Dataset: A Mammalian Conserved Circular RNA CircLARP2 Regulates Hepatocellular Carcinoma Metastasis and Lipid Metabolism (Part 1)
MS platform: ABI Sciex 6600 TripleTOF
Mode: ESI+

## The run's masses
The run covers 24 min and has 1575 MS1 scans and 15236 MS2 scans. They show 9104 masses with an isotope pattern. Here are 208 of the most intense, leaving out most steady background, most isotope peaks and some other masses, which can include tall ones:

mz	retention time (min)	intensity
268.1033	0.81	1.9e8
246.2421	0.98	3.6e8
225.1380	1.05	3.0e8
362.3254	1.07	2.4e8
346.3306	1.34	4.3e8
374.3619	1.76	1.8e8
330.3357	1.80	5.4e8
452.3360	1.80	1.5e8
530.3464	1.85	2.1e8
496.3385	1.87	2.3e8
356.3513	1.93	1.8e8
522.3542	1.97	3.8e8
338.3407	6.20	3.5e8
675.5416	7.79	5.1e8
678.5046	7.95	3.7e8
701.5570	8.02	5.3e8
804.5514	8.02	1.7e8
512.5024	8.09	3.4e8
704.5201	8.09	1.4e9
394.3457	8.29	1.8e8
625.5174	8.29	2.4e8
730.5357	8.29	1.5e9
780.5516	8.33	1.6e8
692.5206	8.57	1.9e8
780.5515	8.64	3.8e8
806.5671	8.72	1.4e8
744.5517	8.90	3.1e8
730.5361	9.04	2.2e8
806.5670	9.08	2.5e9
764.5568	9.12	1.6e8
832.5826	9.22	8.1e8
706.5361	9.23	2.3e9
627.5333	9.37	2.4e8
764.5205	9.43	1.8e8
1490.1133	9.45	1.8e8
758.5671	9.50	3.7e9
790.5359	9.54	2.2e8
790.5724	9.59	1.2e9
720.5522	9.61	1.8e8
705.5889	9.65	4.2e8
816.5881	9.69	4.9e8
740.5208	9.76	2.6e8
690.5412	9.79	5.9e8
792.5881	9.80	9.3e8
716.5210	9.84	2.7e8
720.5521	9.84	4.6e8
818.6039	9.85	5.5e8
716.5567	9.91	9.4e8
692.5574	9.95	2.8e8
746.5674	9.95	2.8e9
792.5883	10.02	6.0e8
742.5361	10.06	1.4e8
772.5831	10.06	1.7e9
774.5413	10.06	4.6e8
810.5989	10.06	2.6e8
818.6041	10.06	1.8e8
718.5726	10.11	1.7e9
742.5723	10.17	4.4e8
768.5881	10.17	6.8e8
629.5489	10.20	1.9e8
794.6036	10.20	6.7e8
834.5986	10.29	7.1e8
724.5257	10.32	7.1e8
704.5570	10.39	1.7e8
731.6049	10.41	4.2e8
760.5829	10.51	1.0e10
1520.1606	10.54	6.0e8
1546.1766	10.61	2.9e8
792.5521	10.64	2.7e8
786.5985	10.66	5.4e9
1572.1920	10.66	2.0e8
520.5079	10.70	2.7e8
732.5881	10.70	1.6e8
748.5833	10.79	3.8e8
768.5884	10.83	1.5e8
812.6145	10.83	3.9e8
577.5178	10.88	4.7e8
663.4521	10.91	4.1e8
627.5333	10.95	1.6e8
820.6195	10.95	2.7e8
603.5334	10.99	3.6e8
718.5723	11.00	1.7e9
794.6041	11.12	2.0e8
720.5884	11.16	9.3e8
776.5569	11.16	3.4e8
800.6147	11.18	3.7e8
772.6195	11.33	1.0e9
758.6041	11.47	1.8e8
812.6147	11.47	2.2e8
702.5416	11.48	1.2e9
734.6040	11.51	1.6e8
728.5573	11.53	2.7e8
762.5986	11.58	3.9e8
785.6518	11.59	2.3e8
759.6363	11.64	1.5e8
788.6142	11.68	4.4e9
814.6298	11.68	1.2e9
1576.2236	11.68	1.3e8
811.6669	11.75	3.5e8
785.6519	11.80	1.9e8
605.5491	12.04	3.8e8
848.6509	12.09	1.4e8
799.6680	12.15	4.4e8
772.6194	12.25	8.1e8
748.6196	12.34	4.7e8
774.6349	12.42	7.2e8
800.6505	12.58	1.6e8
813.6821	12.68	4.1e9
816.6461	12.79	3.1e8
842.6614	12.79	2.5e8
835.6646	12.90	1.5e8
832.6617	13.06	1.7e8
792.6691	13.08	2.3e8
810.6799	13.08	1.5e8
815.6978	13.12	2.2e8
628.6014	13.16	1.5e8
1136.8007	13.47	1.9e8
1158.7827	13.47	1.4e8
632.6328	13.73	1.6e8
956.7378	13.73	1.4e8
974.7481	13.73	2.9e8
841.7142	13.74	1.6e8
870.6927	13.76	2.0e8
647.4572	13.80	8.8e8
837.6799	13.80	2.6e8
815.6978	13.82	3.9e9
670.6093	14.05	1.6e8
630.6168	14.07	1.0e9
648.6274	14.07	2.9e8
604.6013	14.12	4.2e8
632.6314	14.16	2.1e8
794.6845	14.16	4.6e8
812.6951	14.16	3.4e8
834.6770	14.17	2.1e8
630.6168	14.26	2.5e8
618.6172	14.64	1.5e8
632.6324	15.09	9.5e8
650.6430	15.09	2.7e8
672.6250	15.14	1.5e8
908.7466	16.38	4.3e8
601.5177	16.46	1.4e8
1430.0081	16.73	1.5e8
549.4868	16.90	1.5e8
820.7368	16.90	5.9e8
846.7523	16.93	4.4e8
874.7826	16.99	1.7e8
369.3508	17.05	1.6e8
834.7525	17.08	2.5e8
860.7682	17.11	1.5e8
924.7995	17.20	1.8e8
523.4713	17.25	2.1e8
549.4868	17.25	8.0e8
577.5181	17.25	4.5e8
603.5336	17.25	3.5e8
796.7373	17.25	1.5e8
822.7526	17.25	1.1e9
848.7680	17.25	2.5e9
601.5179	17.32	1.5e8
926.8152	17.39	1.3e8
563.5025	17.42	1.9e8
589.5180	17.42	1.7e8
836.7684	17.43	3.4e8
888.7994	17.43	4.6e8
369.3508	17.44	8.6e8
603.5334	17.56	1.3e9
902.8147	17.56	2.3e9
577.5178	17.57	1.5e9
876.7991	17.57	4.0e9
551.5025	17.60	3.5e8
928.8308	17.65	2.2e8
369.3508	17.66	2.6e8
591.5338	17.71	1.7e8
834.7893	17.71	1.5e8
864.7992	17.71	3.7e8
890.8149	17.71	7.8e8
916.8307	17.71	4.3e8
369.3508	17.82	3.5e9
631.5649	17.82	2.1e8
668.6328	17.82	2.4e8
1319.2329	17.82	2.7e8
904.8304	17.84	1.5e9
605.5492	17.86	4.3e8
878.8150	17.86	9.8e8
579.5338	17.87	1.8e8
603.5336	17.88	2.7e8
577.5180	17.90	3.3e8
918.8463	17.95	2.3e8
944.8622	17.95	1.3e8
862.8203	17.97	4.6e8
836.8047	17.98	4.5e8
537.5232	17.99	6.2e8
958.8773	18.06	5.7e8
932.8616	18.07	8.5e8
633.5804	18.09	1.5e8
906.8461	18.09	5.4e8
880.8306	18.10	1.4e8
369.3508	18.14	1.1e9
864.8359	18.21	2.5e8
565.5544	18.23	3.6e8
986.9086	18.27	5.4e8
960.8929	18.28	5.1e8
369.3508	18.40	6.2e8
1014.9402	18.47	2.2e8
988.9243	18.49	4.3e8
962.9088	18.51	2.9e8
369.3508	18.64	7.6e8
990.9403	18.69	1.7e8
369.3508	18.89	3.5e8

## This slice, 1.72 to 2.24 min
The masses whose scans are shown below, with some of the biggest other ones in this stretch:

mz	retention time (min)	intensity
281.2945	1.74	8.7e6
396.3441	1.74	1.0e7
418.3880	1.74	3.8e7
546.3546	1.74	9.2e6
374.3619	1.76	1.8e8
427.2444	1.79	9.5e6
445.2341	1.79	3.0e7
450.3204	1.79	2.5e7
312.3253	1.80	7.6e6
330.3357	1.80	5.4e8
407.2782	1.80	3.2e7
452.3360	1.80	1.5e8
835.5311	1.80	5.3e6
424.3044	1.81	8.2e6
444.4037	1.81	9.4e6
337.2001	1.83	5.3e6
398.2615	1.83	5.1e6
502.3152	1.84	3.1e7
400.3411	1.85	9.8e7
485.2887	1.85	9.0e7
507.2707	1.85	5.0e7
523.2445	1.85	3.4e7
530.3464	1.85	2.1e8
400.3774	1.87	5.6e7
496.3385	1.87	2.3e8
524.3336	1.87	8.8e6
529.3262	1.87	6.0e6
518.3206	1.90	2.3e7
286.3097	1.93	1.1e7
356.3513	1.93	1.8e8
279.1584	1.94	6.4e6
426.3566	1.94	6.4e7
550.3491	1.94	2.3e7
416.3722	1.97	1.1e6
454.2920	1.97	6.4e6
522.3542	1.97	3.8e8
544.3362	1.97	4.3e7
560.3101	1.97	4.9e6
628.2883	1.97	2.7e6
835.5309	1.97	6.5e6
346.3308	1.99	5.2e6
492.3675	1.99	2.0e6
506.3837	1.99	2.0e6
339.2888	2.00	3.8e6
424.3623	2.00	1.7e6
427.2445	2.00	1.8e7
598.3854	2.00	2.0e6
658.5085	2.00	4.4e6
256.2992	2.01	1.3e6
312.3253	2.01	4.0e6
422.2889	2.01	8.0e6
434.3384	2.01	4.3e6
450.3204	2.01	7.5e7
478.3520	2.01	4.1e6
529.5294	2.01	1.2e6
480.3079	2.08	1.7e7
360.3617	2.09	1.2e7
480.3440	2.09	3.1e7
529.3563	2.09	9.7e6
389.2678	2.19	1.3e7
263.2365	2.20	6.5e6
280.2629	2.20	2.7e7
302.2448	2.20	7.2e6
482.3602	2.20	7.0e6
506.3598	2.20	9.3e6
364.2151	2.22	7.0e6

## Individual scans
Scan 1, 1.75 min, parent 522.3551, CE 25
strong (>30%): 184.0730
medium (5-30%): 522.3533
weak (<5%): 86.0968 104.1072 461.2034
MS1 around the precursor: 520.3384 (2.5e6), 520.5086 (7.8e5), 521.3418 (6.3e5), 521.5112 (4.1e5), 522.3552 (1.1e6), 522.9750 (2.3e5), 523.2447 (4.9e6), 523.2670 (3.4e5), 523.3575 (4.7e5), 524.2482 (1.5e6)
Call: lysophosphatidylcholine; LPC 18:1; C26H52NO7P; [M+H]+. Double-bond position and branching are not determined.
Annotated peaks:
- 184.0730 C5H15NO4P+
- 522.3533 precursor

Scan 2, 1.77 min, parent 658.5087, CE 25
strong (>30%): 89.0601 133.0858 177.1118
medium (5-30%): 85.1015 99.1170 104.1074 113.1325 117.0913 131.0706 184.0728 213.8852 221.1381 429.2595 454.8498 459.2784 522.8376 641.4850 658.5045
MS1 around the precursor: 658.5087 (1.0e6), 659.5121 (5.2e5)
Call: Composition C33H72NO11+; not identified further. Estimated probability 0.90. Likely class: Organooxygen compounds.
Annotated peaks:
- 85.1015 C6H13+
- 89.0601 C4H9O2+
- 99.1170 C7H15+
- 113.1325 C8H17+
- 117.0913 C6H13O2+
- 131.0706 C6H11O3+
- 133.0858 C6H13O3+
- 177.1118 C8H17O4+
- 221.1381 C10H21O5+
- 641.4850 C33H69O11+ loss of NH3
- 658.5045 precursor

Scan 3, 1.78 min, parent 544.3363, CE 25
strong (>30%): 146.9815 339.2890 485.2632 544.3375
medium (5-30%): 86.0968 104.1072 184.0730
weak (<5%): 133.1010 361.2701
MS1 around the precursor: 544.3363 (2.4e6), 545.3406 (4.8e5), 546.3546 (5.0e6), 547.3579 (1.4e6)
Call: Elutes with scan 1, and together they fit one molecule, C26H52NO7P, as [M+H]+ there and [M+Na]+ here. The ion is then C26H52NNaO7P+.
Annotated peaks:
- 86.0968 C5H12N+
- 104.1072 C5H14NO+
- 133.1010 C10H13+
- 146.9815 C2H5NaO4P+
- 339.2890 C21H39O3+
- 485.2632 C23H43NaO7P+ loss of C3H9N
- 544.3375 precursor

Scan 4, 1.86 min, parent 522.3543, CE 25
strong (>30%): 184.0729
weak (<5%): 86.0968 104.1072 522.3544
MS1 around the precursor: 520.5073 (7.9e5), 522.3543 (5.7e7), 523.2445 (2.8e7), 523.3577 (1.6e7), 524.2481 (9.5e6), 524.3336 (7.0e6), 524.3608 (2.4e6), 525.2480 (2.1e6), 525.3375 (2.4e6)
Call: Composition C26H53NO7P+; not identified further. Estimated probability 1.00.
Annotated peaks:
- 184.0729 C5H15NO4P+
- 522.3544 precursor

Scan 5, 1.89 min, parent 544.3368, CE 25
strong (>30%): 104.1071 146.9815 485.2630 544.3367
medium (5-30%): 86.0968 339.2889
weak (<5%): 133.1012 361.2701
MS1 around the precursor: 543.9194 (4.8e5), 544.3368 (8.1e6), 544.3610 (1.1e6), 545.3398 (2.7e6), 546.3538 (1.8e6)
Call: Comes out with scan 1, and the two masses fit one molecule, C26H52NO7P, as [M+H]+ there and [M+Na]+ here. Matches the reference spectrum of LPC 18:1: C26H52NO7P, ion [M+Na]+. Class: lysophosphatidylcholine.
Annotated peaks:
- 86.0968 C5H12N+
- 104.1071 C5H14NO+
- 146.9815 C2H5NaO4P+
- 339.2889 C21H39O3+
- 485.2630 C23H43NaO7P+ loss of C3H9N
- 544.3367 precursor

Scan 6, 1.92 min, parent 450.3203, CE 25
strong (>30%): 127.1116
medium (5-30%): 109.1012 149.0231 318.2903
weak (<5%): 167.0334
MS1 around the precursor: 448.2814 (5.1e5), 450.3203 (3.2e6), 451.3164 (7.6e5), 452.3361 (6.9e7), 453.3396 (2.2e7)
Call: Ion formula probably C26H44NO5+. Estimated probability 0.82. Likely class: Benzene and substituted derivatives.
Annotated peaks:
- 109.1012 C8H13+
- 127.1116 C8H15O+
- 149.0231 C8H5O3+

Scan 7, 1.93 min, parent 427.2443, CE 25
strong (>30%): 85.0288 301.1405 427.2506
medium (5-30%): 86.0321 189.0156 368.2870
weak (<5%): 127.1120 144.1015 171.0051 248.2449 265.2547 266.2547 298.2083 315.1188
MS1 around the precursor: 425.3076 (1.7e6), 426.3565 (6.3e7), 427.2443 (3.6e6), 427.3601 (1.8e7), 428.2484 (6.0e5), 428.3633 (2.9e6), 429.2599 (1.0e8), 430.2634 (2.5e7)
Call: Likely formula C24H36O5 ([M+Na]+, ion C24H36NaO5+). Estimated probability 0.80. The spectrum may be mixed.
Annotated peaks:
- 85.0288 C4H5O2+
- 189.0156 C8H6NaO4+
- 301.1405 C16H22NaO4+
- 427.2506 precursor
Structure candidates for C24H36O5 [M+Na]+, most likely first:
- 2-O-octanoyl 1-O-octyl benzene-1,2-dicarboxylate, CCCCCCCCOC(=O)c1ccccc1C(=O)OC(=O)CCCCCCC (0.18)
- other (0.82)

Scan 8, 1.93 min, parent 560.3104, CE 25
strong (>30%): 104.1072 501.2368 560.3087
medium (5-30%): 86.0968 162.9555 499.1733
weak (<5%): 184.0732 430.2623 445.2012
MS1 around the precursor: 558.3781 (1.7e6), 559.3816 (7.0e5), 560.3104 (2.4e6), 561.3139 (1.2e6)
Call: Appears at about the same time as scan 1, and the two masses fit one molecule, C26H52NO7P, as [M+H]+ there and [M+K]+ here. Probably LPC 18:1, C26H52NO7P, as [M+K]+. Estimated probability 0.88.
Annotated peaks:
- 86.0968 C5H12N+
- 104.1072 C5H14NO+
- 162.9555 C2H5KO4P+
- 501.2368 C23H43KO7P+ loss of C3H9N
- 560.3087 precursor

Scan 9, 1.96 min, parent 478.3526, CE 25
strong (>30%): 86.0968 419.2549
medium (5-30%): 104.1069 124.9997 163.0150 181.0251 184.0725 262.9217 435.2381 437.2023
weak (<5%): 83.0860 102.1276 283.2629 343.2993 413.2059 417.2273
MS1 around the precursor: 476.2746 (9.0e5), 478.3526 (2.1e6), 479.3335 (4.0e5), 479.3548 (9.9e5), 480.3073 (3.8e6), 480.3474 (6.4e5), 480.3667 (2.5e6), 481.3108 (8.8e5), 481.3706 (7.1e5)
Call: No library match. No confident formula. Low-mass fragments fit 104.1069 C5H14NO+, 86.0968 C5H12N+.

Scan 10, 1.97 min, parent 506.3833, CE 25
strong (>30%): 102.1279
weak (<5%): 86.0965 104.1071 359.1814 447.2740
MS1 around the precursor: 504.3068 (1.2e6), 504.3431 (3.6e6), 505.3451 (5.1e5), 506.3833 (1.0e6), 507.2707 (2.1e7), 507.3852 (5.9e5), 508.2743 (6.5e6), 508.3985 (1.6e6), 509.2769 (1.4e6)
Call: Ion formula probably C30H52NO5+. Estimated probability 0.50.
Annotated peaks:
- 102.1279 C6H16N+

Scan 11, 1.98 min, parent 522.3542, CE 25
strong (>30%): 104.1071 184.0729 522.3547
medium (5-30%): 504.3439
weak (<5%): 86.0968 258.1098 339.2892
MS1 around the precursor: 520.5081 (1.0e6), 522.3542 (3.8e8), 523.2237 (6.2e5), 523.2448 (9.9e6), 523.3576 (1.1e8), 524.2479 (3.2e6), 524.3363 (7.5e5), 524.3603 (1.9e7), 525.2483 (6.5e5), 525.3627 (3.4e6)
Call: Level 3: LPC 18:1 | C26H52NO7P | [M+H]+. Double-bond position and branching are not determined.
Annotated peaks:
- 86.0968 C5H12N+
- 104.1071 C5H14NO+
- 184.0729 C5H15NO4P+
- 504.3439 C26H51NO6P+ loss of H2O
- 522.3547 precursor

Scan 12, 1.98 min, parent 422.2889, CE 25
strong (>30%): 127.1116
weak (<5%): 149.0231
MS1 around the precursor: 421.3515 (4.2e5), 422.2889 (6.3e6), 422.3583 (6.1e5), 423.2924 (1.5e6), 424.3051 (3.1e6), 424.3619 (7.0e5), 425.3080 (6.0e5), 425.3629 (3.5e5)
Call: Elutes with scan 7, and together they fit one molecule, C24H36O5, as [M+Na]+ there and [M+NH4]+ here. So this ion is probably C24H40NO5+.
Annotated peaks:
- 127.1116 C8H15O+

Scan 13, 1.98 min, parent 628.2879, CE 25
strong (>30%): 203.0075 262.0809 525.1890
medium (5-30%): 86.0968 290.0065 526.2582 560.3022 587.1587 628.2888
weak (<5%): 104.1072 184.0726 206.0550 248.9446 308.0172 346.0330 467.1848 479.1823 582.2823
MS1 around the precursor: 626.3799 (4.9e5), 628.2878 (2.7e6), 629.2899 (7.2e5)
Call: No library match. Candidate ion formulas, none certain: C25H52NNaO11PS+, score 0.09. Low-mass fragments fit 86.0968 C5H12N+.

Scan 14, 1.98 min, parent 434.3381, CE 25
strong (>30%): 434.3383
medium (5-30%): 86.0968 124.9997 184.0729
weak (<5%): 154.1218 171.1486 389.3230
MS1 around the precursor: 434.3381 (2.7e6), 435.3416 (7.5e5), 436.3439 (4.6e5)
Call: Likely formula C23H48NO4P ([M+H]+, ion C23H49NO4P+). Estimated probability 0.82. Likely class: Organonitrogen compounds.
Annotated peaks:
- 86.0968 C5H12N+
- 124.9997 C2H6O4P+
- 154.1218 C9H16NO+
- 184.0729 C5H15NO4P+
- 434.3383 precursor

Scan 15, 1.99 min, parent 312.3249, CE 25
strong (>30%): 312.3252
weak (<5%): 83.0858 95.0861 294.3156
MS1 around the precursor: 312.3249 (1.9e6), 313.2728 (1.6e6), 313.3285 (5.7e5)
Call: Composition C20H42NO+; not identified further. Estimated probability 0.93.
Annotated peaks:
- 83.0858 C6H11+
- 95.0861 C7H11+
- 294.3156 C20H40N+ loss of H2O
- 312.3252 precursor
Structure candidates for C20H41NO [M+H]+, most likely first:
- 2-amino-3-tetradecylcyclohexan-1-ol, CCCCCCCCCCCCCCC1CCCC(O)C1N (0.22)
- 1-aminoicos-12-en-4-ol, CCCCCCCC=CCCCCCCCC(O)CCCN (0.04)
- other (0.74)

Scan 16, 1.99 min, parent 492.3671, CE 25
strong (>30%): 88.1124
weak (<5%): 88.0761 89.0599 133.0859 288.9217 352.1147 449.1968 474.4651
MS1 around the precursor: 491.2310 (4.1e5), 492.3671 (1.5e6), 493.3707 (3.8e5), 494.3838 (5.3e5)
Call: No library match. Candidate ion formulas, none certain: C29H50NO5+, score 0.80. The first would be C29H49NO5 as [M+H]+. Low-mass fragments fit 88.1124 C5H14N+.

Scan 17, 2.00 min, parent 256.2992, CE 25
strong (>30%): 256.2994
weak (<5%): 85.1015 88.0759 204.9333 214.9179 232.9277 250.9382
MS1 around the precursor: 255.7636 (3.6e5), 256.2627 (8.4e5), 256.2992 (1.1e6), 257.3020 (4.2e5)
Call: Ion formula probably C17H38N+. The call may need more than this one scan.

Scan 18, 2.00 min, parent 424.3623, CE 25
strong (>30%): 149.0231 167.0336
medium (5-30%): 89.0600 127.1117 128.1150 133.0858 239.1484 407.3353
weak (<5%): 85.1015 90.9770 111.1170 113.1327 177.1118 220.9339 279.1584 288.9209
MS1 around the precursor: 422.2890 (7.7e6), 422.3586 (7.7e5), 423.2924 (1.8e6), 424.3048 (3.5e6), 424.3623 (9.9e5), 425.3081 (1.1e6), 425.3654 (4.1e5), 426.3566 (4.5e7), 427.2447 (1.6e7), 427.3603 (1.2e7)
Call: Composition C22H50NO6+; not identified further. The spectrum may be mixed.

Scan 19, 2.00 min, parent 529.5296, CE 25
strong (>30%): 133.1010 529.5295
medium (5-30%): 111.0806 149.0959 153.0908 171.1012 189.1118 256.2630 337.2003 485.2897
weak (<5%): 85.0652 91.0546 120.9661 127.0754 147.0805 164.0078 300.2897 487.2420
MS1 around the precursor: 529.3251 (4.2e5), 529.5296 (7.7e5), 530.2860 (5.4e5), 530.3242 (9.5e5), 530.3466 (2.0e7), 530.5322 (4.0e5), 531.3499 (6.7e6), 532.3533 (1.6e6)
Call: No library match. Candidate ion formulas, none certain: C32H69N2O3+, score 0.70. The first would be C32H68N2O3 as [M+H]+. If C32H69N2O3+: assigned ions: 300.2897 C18H38NO2+, 256.2630 C16H34NO+, 171.1012 C9H15O3+, 153.0908 C9H13O2+, 149.0959 C10H13O+, 133.1010 C10H13+, 111.0806 C7H11O+, 85.0652 C5H9O+.

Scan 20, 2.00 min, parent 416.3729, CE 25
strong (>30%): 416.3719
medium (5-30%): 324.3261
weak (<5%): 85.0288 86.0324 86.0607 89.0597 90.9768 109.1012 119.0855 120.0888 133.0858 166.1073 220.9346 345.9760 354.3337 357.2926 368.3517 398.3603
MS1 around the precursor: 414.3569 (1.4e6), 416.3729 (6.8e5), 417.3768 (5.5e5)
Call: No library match. No confident formula. Low-mass fragments fit 133.0858 C6H13O3+, 119.0855 C9H11+, 109.1012 C8H13+, 89.0597 C4H9O2+, 85.0288 C4H5O2+. Possible markers: 89.0597 (polyethylene glycol unit).

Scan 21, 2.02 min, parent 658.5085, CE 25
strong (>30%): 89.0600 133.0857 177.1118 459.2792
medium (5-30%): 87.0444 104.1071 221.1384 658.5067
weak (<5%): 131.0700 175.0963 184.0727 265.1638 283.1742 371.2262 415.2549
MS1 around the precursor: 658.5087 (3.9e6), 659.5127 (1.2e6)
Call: Likely formula C33H68O11 ([M+NH4]+, ion C33H72NO11+). Estimated probability 0.77. Likely class: Organooxygen compounds.
Annotated peaks:
- 87.0444 C4H7O2+
- 89.0600 C4H9O2+
- 133.0857 C6H13O3+
- 177.1118 C8H17O4+
- 221.1384 C10H21O5+
- 459.2792 C20H43O11+
- 658.5067 precursor
Structure candidates for C33H68O11 [M+NH4]+, most likely first:
- C13-Alcohol-10-ethoxylate, CCCCCCCCCCCCCOCCOCCOCCOCCOCCOCCOCCOCCOCCOCCO (0.23)
- CCCCCCCCCCCC(C)OCCOCCOCCOCCOCCOCCOCCOCCOCCOCCO (0.20)
- CC(C)CCCCCCCCCCOCCOCCOCCOCCOCCOCCOCCOCCOCCOCCO (0.05)
- other (0.52)

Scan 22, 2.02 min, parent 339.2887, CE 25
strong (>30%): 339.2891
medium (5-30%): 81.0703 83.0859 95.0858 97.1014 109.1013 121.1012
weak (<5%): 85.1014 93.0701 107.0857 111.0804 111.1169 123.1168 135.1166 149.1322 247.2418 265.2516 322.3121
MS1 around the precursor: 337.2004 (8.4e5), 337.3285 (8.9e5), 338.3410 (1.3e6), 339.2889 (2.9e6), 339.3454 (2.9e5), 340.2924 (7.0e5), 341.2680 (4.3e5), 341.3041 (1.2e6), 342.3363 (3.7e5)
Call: Composition C21H39O3+; not identified further. Estimated probability 1.00. Likely class: Glycerolipids.
Annotated peaks:
- 81.0703 C6H9+
- 83.0859 C6H11+
- 85.1014 C6H13+
- 93.0701 C7H9+
- 95.0858 C7H11+
- 97.1014 C7H13+
- 107.0857 C8H11+
- 109.1013 C8H13+
- 111.0804 C7H11O+
- 111.1169 C8H15+
- 121.1012 C9H13+
- 123.1168 C9H15+
- 135.1166 C10H15+
- 149.1322 C11H17+
- 247.2418 C18H31+ loss of C3H8O3
- 339.2891 precursor

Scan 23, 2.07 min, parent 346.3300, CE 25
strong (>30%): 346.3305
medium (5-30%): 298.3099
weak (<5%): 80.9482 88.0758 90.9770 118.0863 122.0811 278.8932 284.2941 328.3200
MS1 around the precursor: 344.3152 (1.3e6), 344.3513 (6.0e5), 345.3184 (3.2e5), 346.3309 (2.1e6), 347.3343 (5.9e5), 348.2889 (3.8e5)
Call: Composition C20H44NO3+; not identified further. Estimated probability 1.00. Likely class: Organonitrogen compounds.
Annotated peaks:
- 88.0758 C4H10NO+
- 118.0863 C5H12NO2+
- 122.0811 C4H12NO3+
- 284.2941 C18H38NO+ loss of C2H6O2
- 298.3099 C19H40NO+ loss of CH4O2
- 346.3305 precursor
Structure candidates for C20H44NO3 [M]+, most likely first:
- CCCCCCCCCCCCCCCC[N+](O)(CCO)CCO (in silico) (0.18)
- other (0.82)

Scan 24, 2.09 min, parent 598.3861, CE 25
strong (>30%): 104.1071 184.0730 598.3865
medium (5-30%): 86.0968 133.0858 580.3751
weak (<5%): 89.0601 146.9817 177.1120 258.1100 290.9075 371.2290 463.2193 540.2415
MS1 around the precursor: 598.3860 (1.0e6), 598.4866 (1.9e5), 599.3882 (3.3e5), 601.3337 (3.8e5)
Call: A weak lead: LPC 24:5, C32H56NO7P, [M+H]+. Estimated probability 0.68.
Annotated peaks:
- 86.0968 C5H12N+
- 104.1071 C5H14NO+
- 184.0730 C5H15NO4P+
- 580.3751 C32H55NO6P+ loss of H2O
- 598.3865 precursor

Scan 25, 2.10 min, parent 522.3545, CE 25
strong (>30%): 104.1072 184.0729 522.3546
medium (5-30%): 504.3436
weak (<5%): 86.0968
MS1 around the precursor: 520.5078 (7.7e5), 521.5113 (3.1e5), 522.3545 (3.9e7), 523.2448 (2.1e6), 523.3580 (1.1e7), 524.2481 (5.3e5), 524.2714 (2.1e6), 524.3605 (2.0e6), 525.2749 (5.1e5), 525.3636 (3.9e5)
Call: Lipid: LPC 18:1 (C26H52NO7P, [M+H]+).
Annotated peaks:
- 86.0968 C5H12N+
- 104.1072 C5H14NO+
- 184.0729 C5H15NO4P+
- 522.3546 precursor

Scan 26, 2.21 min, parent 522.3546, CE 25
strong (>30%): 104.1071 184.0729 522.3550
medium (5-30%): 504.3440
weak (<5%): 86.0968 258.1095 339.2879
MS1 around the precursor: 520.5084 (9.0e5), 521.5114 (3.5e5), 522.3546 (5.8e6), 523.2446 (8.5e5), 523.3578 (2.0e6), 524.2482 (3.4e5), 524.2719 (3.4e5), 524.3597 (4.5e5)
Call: LPC 18:1, C26H52NO7P, [M+H]+; lysophosphatidylcholine by its class-specific fragments.
Annotated peaks:
- 86.0968 C5H12N+
- 104.1071 C5H14NO+
- 184.0729 C5H15NO4P+
- 504.3440 C26H51NO6P+ loss of H2O
- 522.3550 precursor

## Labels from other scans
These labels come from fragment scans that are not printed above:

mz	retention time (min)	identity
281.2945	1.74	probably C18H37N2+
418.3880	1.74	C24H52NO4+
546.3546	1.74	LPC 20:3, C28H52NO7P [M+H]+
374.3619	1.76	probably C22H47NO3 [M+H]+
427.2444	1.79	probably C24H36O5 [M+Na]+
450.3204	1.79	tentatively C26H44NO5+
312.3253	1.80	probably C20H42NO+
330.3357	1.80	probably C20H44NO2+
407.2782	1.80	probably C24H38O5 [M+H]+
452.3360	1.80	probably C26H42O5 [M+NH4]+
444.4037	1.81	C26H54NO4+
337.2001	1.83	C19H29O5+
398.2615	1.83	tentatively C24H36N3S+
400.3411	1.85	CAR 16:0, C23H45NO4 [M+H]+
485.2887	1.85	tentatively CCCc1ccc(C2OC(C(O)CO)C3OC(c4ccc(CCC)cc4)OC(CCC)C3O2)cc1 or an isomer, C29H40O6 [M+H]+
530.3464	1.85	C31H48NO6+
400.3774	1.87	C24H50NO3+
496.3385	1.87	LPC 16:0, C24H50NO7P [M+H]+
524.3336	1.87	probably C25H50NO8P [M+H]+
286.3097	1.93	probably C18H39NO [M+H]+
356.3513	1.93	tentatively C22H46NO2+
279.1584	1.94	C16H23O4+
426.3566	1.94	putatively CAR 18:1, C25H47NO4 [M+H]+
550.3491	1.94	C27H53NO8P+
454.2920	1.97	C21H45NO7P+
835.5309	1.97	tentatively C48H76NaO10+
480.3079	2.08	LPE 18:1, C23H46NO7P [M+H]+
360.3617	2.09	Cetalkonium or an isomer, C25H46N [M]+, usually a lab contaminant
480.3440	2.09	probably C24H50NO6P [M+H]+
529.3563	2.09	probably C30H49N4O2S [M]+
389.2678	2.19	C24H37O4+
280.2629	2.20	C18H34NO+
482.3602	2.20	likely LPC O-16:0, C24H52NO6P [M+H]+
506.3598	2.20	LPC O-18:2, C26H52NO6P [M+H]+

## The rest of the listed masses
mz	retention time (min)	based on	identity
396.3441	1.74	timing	probably [M+Na]+ of the molecule that gives 374.3619 (C22H47NO3)
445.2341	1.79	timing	probably [M+K]+ of the molecule that gives 407.2782 (C24H38O5)
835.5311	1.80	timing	probably [2M+Na]+ of the molecule that gives 407.2782 (C24H38O5)
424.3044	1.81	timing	probably [M+NH4]+ of the molecule that gives 407.2782 (C24H38O5)
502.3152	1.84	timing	probably [M+NH4]+ of the molecule that gives 485.2887 (C29H40O6)
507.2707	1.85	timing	probably [M+Na]+ of the molecule that gives 485.2887 (C29H40O6)
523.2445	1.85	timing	probably [M+K]+ of the molecule that gives 485.2887 (C29H40O6)
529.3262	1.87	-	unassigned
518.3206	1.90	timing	probably [M+Na]+ of the molecule that gives 496.3385 (LPC 16:0)
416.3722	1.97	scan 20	unassigned
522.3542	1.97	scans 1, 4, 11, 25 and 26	LPC 18:1, C26H52NO7P [M+H]+
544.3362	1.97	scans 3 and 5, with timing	probably [M+Na]+ of the molecule that gives 522.3542 (LPC 18:1)
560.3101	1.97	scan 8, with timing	probably [M+K]+ of the molecule that gives 522.3542 (LPC 18:1)
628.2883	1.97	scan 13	unassigned
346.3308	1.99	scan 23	C20H44NO3+
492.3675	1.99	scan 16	unassigned
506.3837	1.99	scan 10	tentatively C30H52NO5+
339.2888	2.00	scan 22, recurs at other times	C21H39O3+ (perhaps background, or a peak's tail)
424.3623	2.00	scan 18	probably C22H50NO6+ (the spectrum may be mixed)
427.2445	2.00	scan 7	probably C24H36O5 [M+Na]+ (the spectrum may be mixed)
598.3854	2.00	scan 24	tentatively LPC 24:5, C32H56NO7P [M+H]+
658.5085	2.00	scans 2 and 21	probably C33H68O11 [M+NH4]+
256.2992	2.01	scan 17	tentatively C17H38N+
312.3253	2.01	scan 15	C20H42NO+
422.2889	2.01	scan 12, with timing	probably [M+NH4]+ of the molecule that gives 427.2445 (C24H36O5)
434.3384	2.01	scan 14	probably C23H48NO4P [M+H]+
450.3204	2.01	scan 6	tentatively C26H44NO5+
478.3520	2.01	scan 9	unassigned
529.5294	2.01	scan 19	unassigned
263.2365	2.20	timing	probably [M+H-NH3]+ of the molecule that gives 280.2629 (C18H33NO)
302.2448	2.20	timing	probably [M+Na]+ of the molecule that gives 280.2629 (C18H33NO)
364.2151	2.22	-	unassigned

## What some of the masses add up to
- At 1.76 min, 2 masses probably come from one molecule, C22H47NO3: 374.3619 [M+H]+ and 396.3441 [M+Na]+.
- At 1.80 min, 4 masses probably come from one molecule, C24H38O5: 407.2782 [M+H]+, 424.3044 [M+NH4]+, 445.2341 [M+K]+ and 835.5311 [2M+Na]+.
- At 1.85 min, 4 masses probably come from one molecule, tentatively CCCc1ccc(C2OC(C(O)CO)C3OC(c4ccc(CCC)cc4)OC(CCC)C3O2)cc1 or an isomer (C29H40O6): 485.2887 [M+H]+, 507.2707 [M+Na]+, 502.3152 [M+NH4]+ and 523.2445 [M+K]+.
- At 1.87 min, 2 masses probably come from one molecule, LPC 16:0 (C24H50NO7P): 496.3385 [M+H]+ and 518.3206 [M+Na]+.
- At 1.97 min, 3 masses probably come from one molecule, LPC 18:1 (C26H52NO7P): 522.3542 [M+H]+, 544.3362 [M+Na]+ and 560.3101 [M+K]+.
- At 2.00 min, 2 masses probably come from one molecule, C24H36O5: 427.2445 [M+Na]+ and 422.2889 [M+NH4]+.
- At 2.20 min, 3 masses probably come from one molecule, C18H33NO: 280.2629 [M+H]+, 302.2448 [M+Na]+ and 263.2365 [M+H-NH3]+.